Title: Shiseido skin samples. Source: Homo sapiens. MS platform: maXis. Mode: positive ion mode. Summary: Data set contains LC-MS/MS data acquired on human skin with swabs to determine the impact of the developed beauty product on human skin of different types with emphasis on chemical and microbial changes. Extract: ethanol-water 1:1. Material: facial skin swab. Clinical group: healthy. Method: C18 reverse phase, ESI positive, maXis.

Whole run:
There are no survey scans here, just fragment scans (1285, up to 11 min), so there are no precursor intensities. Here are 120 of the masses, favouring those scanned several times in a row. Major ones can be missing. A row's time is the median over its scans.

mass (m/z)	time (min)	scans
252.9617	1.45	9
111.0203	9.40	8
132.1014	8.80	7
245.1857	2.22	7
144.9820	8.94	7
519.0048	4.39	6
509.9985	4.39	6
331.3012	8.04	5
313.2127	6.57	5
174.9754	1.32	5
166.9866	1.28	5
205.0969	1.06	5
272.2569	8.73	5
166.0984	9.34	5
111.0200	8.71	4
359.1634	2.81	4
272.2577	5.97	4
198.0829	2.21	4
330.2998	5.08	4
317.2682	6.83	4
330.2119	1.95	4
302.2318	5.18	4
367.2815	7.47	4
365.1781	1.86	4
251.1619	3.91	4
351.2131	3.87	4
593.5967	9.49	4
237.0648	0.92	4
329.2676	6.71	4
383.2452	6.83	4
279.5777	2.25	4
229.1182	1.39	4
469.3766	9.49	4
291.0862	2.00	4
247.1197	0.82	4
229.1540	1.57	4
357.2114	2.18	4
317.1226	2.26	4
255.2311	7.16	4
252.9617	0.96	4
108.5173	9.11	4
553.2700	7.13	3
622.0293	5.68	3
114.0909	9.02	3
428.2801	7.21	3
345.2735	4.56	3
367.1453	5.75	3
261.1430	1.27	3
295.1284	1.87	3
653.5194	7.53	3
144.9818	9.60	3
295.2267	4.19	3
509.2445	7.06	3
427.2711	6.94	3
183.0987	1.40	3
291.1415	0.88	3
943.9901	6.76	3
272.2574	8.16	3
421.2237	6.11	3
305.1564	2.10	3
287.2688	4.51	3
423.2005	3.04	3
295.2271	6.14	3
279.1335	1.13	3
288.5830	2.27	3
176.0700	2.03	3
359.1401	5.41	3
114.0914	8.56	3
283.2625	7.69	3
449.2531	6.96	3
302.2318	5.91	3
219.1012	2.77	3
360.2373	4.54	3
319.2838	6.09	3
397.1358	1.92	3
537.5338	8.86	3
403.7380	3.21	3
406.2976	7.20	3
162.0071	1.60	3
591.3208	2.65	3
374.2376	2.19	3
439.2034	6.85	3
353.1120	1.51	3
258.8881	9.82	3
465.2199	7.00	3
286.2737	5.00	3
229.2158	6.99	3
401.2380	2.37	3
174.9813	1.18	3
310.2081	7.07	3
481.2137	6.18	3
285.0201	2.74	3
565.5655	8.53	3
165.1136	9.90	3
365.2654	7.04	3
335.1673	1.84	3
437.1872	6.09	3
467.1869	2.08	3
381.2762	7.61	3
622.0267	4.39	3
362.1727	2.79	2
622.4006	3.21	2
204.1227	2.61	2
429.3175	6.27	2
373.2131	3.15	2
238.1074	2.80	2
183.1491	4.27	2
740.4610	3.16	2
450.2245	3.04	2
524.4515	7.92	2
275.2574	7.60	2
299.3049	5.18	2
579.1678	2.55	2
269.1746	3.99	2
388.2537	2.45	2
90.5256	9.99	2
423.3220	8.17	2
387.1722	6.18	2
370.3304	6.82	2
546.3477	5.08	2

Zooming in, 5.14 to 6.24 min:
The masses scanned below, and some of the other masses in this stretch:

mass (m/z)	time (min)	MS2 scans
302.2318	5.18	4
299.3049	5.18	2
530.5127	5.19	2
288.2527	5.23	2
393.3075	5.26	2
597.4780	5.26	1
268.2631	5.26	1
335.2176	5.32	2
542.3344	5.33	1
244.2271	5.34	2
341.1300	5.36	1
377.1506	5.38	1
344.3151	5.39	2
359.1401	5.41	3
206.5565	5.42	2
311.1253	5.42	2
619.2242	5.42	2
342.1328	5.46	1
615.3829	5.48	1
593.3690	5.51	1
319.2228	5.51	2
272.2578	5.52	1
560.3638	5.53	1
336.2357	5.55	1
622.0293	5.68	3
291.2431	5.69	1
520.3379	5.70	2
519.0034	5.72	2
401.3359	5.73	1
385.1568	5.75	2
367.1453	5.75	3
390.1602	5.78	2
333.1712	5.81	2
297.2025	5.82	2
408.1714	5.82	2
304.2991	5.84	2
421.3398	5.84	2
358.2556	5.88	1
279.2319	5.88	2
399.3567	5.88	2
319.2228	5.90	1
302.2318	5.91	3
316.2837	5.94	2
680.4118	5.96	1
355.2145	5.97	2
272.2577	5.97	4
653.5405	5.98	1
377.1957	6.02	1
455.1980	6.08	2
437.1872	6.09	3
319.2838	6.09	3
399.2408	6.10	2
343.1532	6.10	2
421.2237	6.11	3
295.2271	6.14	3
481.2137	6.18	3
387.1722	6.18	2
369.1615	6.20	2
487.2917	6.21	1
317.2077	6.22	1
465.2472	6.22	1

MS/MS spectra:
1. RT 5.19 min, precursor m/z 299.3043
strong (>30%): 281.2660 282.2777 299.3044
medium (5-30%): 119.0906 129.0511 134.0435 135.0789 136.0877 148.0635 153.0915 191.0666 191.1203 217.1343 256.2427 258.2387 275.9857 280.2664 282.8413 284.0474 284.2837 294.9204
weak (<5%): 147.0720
Ion formula C18H39N2O+; adduct and structure open. A better scan would help confirm this.

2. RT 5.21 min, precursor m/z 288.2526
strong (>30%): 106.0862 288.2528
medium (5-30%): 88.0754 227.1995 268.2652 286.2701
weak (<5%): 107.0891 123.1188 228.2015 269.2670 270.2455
Lauryl diethanolamide, CCCCCCCCCCCC(=O)N(CCO)CCO or a close isomer (C16H33NO3, [M+H]+). (p = 0.96). Likely class: Fatty Acyls.
Peak assignments:
- 88.0754 C4H10NO+
- 106.0862 C4H12NO2+
- 227.1995 C14H27O2+
- 270.2455 C16H32NO2+
- 288.2528 C16H34NO3+ (precursor)
Ranked candidates for C16H33NO3 [M+H]+:
- Lauryl diethanolamide, CCCCCCCCCCCC(=O)N(CCO)CCO (0.15)
- none of these (0.85)

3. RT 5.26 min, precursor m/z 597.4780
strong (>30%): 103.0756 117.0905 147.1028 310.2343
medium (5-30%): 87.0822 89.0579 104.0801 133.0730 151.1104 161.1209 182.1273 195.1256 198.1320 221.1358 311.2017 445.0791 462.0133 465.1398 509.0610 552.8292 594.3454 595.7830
Appears at about the same time as scan 2, and together they fit one molecule, C16H33NO3, as [M+H]+ there and [2M+Na]+ here. Going by this scan only: Small ions: 89.0579 C4H9O2+, 87.0822 C5H11O+.

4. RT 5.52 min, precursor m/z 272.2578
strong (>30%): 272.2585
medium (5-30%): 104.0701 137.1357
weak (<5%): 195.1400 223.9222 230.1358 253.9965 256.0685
Tentative composition C16H34NO2+.

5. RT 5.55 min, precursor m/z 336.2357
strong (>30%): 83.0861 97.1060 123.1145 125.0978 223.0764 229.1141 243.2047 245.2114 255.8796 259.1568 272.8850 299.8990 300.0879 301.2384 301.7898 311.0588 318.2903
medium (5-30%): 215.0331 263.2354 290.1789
Small ions: 125.0978 C8H13O+, 83.0861 C6H11+.

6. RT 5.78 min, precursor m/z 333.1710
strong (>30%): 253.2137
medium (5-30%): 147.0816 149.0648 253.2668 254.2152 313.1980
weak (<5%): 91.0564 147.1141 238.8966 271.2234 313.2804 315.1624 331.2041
[M+Na]+ of C14H30O5S; a weak lead is C12-ae1s (tentative), CCCCCCCCCCCCOCCOS(=O)(=O)O or something close to it. (p = 0.60). Likely class: Organic sulfuric acids and derivatives.
Peak assignments:
- 147.0816 C10H11O+
- 149.0648 C6H13O2S+
- 253.2137 C14H30NaO2+

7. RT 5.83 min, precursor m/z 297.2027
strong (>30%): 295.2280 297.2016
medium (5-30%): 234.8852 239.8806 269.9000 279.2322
Ion formula C15H30NaO4+; adduct and structure open. This ion alone may not settle the call.

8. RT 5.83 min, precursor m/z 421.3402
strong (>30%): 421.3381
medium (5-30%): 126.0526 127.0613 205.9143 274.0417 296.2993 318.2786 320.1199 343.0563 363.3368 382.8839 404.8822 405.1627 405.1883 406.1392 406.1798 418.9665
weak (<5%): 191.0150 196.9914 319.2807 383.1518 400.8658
Ion formula C23H46N2NaO3+; adduct and structure open. This ion alone may not settle the call.

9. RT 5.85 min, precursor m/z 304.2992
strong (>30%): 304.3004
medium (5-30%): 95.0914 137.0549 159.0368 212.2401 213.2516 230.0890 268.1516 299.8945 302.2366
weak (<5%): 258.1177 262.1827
Ion formula C21H38N+; adduct and structure open. A better scan would help confirm this.

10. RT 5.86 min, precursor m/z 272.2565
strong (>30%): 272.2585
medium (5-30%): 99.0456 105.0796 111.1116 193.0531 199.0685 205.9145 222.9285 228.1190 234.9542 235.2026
Tentative composition C16H34NO2+. A better scan would help confirm this.

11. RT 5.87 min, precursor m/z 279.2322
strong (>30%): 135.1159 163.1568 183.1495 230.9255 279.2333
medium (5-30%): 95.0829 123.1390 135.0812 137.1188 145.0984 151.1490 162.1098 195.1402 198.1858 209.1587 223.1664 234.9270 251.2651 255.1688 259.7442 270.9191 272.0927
Ion formula C18H31O2+; adduct and structure open. A better scan would help confirm this. Some main peaks are unassigned, so the spectrum may be mixed.

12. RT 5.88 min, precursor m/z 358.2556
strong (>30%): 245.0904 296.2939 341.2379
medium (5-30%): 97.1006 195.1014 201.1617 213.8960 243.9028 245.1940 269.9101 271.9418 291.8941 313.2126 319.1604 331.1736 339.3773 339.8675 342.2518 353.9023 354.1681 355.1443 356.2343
Tentative composition C19H36NO5+. A better scan would help confirm this. Some main peaks are unassigned, so the spectrum may be mixed.

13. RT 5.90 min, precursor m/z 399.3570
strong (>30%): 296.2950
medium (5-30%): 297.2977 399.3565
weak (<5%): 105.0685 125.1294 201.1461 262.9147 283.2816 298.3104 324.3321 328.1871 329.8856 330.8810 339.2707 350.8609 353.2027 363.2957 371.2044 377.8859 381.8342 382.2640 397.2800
Tentative composition C23H47N2O3+. (p = 0.56).
Peak assignments:
- 296.2950 C19H38NO+
- 399.3565 C23H47N2O3+ (precursor)
Ranked candidates for C23H46N2O3 [M+H]+:
- pendecamaine, CCCCCCCCCCCCCCCC(=O)NCCC[N+](C)(C)CC(=O)[O-] (0.47)
- none of these (0.53)

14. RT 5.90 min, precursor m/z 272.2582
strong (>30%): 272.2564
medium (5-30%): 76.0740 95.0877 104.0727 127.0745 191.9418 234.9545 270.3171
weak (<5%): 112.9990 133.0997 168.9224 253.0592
Tentative composition C16H34NO2+.

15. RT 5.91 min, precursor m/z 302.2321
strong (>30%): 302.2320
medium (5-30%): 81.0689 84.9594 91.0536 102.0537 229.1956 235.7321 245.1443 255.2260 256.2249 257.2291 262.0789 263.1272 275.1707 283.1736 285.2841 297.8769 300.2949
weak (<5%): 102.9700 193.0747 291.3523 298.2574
Losses from the precursor: CH2O2 to 256.2249. Small ions: 102.0537 C4H8NO2+.

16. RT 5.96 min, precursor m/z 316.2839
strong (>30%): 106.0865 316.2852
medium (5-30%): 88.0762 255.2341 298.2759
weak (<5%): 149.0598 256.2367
Likely N,N-bis(2-hydroxyethyl)tetradecanamide, CCCCCCCCCCCCCC(=O)N(CCO)CCO or a close isomer (C18H37NO3, [M+H]+). (p = 0.72). Likely class: Fatty Acyls.
Peak assignments:
- 88.0762 C4H10NO+
- 106.0865 C4H12NO2+
- 255.2341 C16H31O2+
- 298.2759 C18H36NO2+
- 316.2852 C18H38NO3+ (precursor)

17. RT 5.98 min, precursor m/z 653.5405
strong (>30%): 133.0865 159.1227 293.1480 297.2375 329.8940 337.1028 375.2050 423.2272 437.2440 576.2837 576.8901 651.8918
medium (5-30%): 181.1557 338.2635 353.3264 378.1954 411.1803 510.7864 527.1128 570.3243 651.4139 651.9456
Appears at about the same time as scan 16, and the two masses fit one molecule, C18H37NO3, as [M+H]+ there and [2M+Na]+ here. That would make the ion C36H74N2NaO6+.

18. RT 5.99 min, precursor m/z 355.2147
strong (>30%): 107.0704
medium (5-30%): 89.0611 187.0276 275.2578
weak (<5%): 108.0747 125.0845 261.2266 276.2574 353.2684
Likely 2-(2-dodecoxyethoxy)ethyl hydrogen sulfate, CCCCCCCCCCCCOCCOCCOS(=O)(=O)O or a close isomer (C16H34O6S, [M+H]+). (p = 0.75). Likely class: Organic sulfuric acids and derivatives.
Peak assignments:
- 89.0611 C4H9O2+
- 107.0704 C4H11O3+
- 187.0276 C4H11O6S+
- 275.2578 C16H35O3+

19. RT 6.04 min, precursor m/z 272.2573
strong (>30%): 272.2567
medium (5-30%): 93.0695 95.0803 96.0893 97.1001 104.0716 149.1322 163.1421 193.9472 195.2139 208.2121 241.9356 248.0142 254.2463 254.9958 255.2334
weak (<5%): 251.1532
Ion formula C16H34NO2+; adduct and structure open.

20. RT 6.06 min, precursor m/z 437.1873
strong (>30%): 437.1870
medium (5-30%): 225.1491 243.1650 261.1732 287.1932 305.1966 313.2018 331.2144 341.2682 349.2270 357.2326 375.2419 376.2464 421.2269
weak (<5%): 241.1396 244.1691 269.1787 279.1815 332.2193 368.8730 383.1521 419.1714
Losses from the precursor: 3 H2O to 383.1521, SO3 to 357.2326.

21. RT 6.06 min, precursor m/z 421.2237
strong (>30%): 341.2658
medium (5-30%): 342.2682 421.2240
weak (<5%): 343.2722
Likely 2-[2-(2-dodecoxyethoxy)ethoxy]ethyl hydrogen sulfate, CCCCCCCCCCCCOCCOCCOCCOS(=O)(=O)O or a close isomer (C18H38O7S, [M+Na]+). (p = 0.72).
Peak assignments:
- 341.2658 C18H38NaO4+
- 421.2240 C18H38NaO7S+ (precursor)

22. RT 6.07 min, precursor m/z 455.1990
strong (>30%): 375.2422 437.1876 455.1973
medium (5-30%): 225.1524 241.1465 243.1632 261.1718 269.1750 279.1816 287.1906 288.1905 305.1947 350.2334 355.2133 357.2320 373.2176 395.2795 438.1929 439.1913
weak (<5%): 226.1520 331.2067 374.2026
Tentative formulas, best first: C25H31N2O4S+, score 0.11. Losses from the precursor: H2O to 437.1876, SO3 to 375.2422.

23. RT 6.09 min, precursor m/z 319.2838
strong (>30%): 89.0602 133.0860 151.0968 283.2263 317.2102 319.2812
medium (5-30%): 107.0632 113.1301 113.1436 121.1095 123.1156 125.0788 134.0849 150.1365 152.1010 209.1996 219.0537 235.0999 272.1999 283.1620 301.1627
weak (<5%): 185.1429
Likely formula C18H38O4 ([M+H]+, ion C18H39O4+). (p = 0.88).
Peak assignments:
- 123.1156 C9H15+
- 151.0968 C6H15O4+
- 319.2812 C18H39O4+ (precursor)

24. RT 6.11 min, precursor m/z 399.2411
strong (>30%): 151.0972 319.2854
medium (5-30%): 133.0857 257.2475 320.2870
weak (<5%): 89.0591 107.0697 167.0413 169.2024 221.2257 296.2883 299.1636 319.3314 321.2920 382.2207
Appears at about the same time as scan 21, and the two masses fit one molecule, C18H38O7S, as [M+Na]+ there and [M+H]+ here. [M+H]+ of C18H38O7S; a weak lead is 2-[2-(2-dodecoxyethoxy)ethoxy]ethyl hydrogen sulfate, CCCCCCCCCCCCOCCOCCOCCOS(=O)(=O)O or something close to it. (p = 0.55).
Peak assignments:
- 89.0591 C4H9O2+
- 133.0857 C6H13O3+
- 151.0972 C6H15O4+
- 257.2475 C16H33O2+
- 319.2854 C18H39O4+

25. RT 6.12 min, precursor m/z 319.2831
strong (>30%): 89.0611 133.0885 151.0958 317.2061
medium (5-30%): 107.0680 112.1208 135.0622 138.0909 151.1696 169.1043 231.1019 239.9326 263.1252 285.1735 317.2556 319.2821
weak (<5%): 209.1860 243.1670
Tentative composition C18H39O4+. Some main peaks are unassigned, so the spectrum may be mixed.

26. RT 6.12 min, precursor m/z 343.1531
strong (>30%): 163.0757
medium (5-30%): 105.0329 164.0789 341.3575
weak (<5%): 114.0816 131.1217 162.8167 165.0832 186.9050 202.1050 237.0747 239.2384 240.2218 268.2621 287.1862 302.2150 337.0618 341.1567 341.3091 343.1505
Likely Di(propylene glycol) dibenzoate, CC(COCC(C)OC(=O)c1ccccc1)OC(=O)c1ccccc1 or a close isomer (C20H22O5, [M+H]+). A better scan would help confirm this. (p = 0.70).
Peak assignments:
- 105.0329 C7H5O+
- 163.0757 C10H11O2+
- 343.1505 C20H23O5+ (precursor)
Ranked candidates for C20H22O5 [M+H]+:
- Di(propylene glycol) dibenzoate, CC(COCC(C)OC(=O)c1ccccc1)OC(=O)c1ccccc1 (0.47)
- 3-(3-benzoyloxypropoxy)propyl benzoate, O=C(OCCCOCCCOC(=O)c1ccccc1)c1ccccc1 (0.08)
- 2-(2-benzoyloxypropoxy)propyl benzoate, CC(COC(=O)c1ccccc1)OCC(C)OC(=O)c1ccccc1 (0.07)
- none of these (0.38)

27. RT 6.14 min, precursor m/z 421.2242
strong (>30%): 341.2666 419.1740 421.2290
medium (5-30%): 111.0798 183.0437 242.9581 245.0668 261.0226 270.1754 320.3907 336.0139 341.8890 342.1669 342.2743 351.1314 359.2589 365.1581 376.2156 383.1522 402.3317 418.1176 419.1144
Losses from the precursor: C4H8 to 365.1581, SO3 to 341.2666.

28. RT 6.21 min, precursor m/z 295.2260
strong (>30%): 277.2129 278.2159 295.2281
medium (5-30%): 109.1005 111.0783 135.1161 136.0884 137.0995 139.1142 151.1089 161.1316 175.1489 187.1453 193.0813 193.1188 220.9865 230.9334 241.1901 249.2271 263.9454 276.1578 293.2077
Likely formula C18H30O3 ([M+H]+, ion C18H31O3+).

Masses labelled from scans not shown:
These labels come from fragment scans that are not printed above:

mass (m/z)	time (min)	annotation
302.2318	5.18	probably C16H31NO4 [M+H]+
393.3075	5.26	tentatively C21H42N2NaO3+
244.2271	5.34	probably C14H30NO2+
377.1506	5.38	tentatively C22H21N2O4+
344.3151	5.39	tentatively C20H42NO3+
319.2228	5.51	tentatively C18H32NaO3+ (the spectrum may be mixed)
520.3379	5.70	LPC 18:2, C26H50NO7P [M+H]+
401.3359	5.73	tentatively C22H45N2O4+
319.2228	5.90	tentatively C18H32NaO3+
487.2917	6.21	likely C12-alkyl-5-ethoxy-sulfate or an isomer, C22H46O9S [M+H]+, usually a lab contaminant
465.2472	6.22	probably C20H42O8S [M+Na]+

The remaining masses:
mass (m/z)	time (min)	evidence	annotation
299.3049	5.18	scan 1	probably C18H39N2O+
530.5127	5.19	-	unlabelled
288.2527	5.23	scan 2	Lauryl diethanolamide or an isomer, C16H33NO3 [M+H]+, usually a lab contaminant
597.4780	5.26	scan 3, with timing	probably [2M+Na]+ of the molecule that gives 288.2527 (Lauryl diethanolamide or an isomer), usually a lab contaminant
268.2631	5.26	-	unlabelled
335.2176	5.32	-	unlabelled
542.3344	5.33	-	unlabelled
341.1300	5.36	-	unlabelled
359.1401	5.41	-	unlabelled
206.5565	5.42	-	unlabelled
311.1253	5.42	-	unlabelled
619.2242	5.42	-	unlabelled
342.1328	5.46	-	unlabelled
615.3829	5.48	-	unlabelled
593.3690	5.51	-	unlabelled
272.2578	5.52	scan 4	tentatively C16H34NO2+
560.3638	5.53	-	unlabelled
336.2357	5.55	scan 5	unlabelled
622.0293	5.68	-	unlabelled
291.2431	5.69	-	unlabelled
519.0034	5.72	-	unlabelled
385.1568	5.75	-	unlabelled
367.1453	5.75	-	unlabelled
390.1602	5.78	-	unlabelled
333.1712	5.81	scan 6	tentatively C12-ae1s (tentative) or an isomer, C14H30O5S [M+Na]+, usually a lab contaminant
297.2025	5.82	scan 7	probably C15H30NaO4+
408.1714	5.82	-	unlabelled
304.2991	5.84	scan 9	probably C21H38N+
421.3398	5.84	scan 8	probably C23H46N2NaO3+
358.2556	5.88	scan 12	tentatively C19H36NO5+ (the spectrum may be mixed)
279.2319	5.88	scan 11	probably C18H31O2+ (the spectrum may be mixed)
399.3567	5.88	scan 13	tentatively C23H47N2O3+
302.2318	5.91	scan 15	unlabelled
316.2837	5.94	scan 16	likely N,N-bis(2-hydroxyethyl)tetradecanamide or an isomer, C18H37NO3 [M+H]+, usually a lab contaminant
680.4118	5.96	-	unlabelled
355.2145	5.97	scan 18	likely 2-(2-dodecoxyethoxy)ethyl hydrogen sulfate or an isomer, C16H34O6S [M+H]+, usually a lab contaminant
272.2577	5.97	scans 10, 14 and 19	tentatively C16H34NO2+
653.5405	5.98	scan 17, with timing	probably [2M+Na]+ of the molecule that gives 316.2837 (likely N,N-bis(2-hydroxyethyl)tetradecanamide or an isomer), usually a lab contaminant
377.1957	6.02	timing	probably [M+Na]+ of the molecule that gives 355.2145 (likely 2-(2-dodecoxyethoxy)ethyl hydrogen sulfate or an isomer), usually a lab contaminant
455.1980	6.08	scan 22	unlabelled
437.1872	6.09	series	likely an ethoxylated polymer, one of a series with steps of C2H4O
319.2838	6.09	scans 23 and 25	probably C18H38O4 [M+H]+
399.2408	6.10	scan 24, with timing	probably [M+H]+ of the molecule that gives 421.2237 (C18H38O7S), usually a lab contaminant
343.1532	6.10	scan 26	likely Di(propylene glycol) dibenzoate or an isomer, C20H22O5 [M+H]+, usually a lab contaminant
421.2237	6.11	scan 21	likely 2-[2-(2-dodecoxyethoxy)ethoxy]ethyl hydrogen sulfate or an isomer, C18H38O7S [M+Na]+, usually a lab contaminant
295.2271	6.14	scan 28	probably C18H30O3 [M+H]+
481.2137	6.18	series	likely an ethoxylated polymer, one of a series with steps of C2H4O
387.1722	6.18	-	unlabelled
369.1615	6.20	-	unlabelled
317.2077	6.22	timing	probably [M+Na]+ of the molecule that gives 295.2271 (C18H30O3)

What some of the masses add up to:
- At 5.23 min, 2 masses probably come from one molecule, Lauryl diethanolamide or an isomer (C16H33NO3), usually a lab contaminant: 288.2527 [M+H]+ and 597.4780 [2M+Na]+.
- At 5.94 min, 2 masses probably come from one molecule, likely N,N-bis(2-hydroxyethyl)tetradecanamide or an isomer (C18H37NO3), usually a lab contaminant: 316.2837 [M+H]+ and 653.5405 [2M+Na]+.
- At 5.97 min, 2 masses probably come from one molecule, likely 2-(2-dodecoxyethoxy)ethyl hydrogen sulfate or an isomer (C16H34O6S), usually a lab contaminant: 355.2145 [M+H]+ and 377.1957 [M+Na]+.
- At 6.11 min, 2 masses probably come from one molecule, likely 2-[2-(2-dodecoxyethoxy)ethoxy]ethyl hydrogen sulfate or an isomer (C18H38O7S), usually a lab contaminant: 421.2237 [M+Na]+ and 399.2408 [M+H]+.
- At 6.14 min, 2 masses probably come from one molecule, C18H30O3: 295.2271 [M+H]+ and 317.2077 [M+Na]+.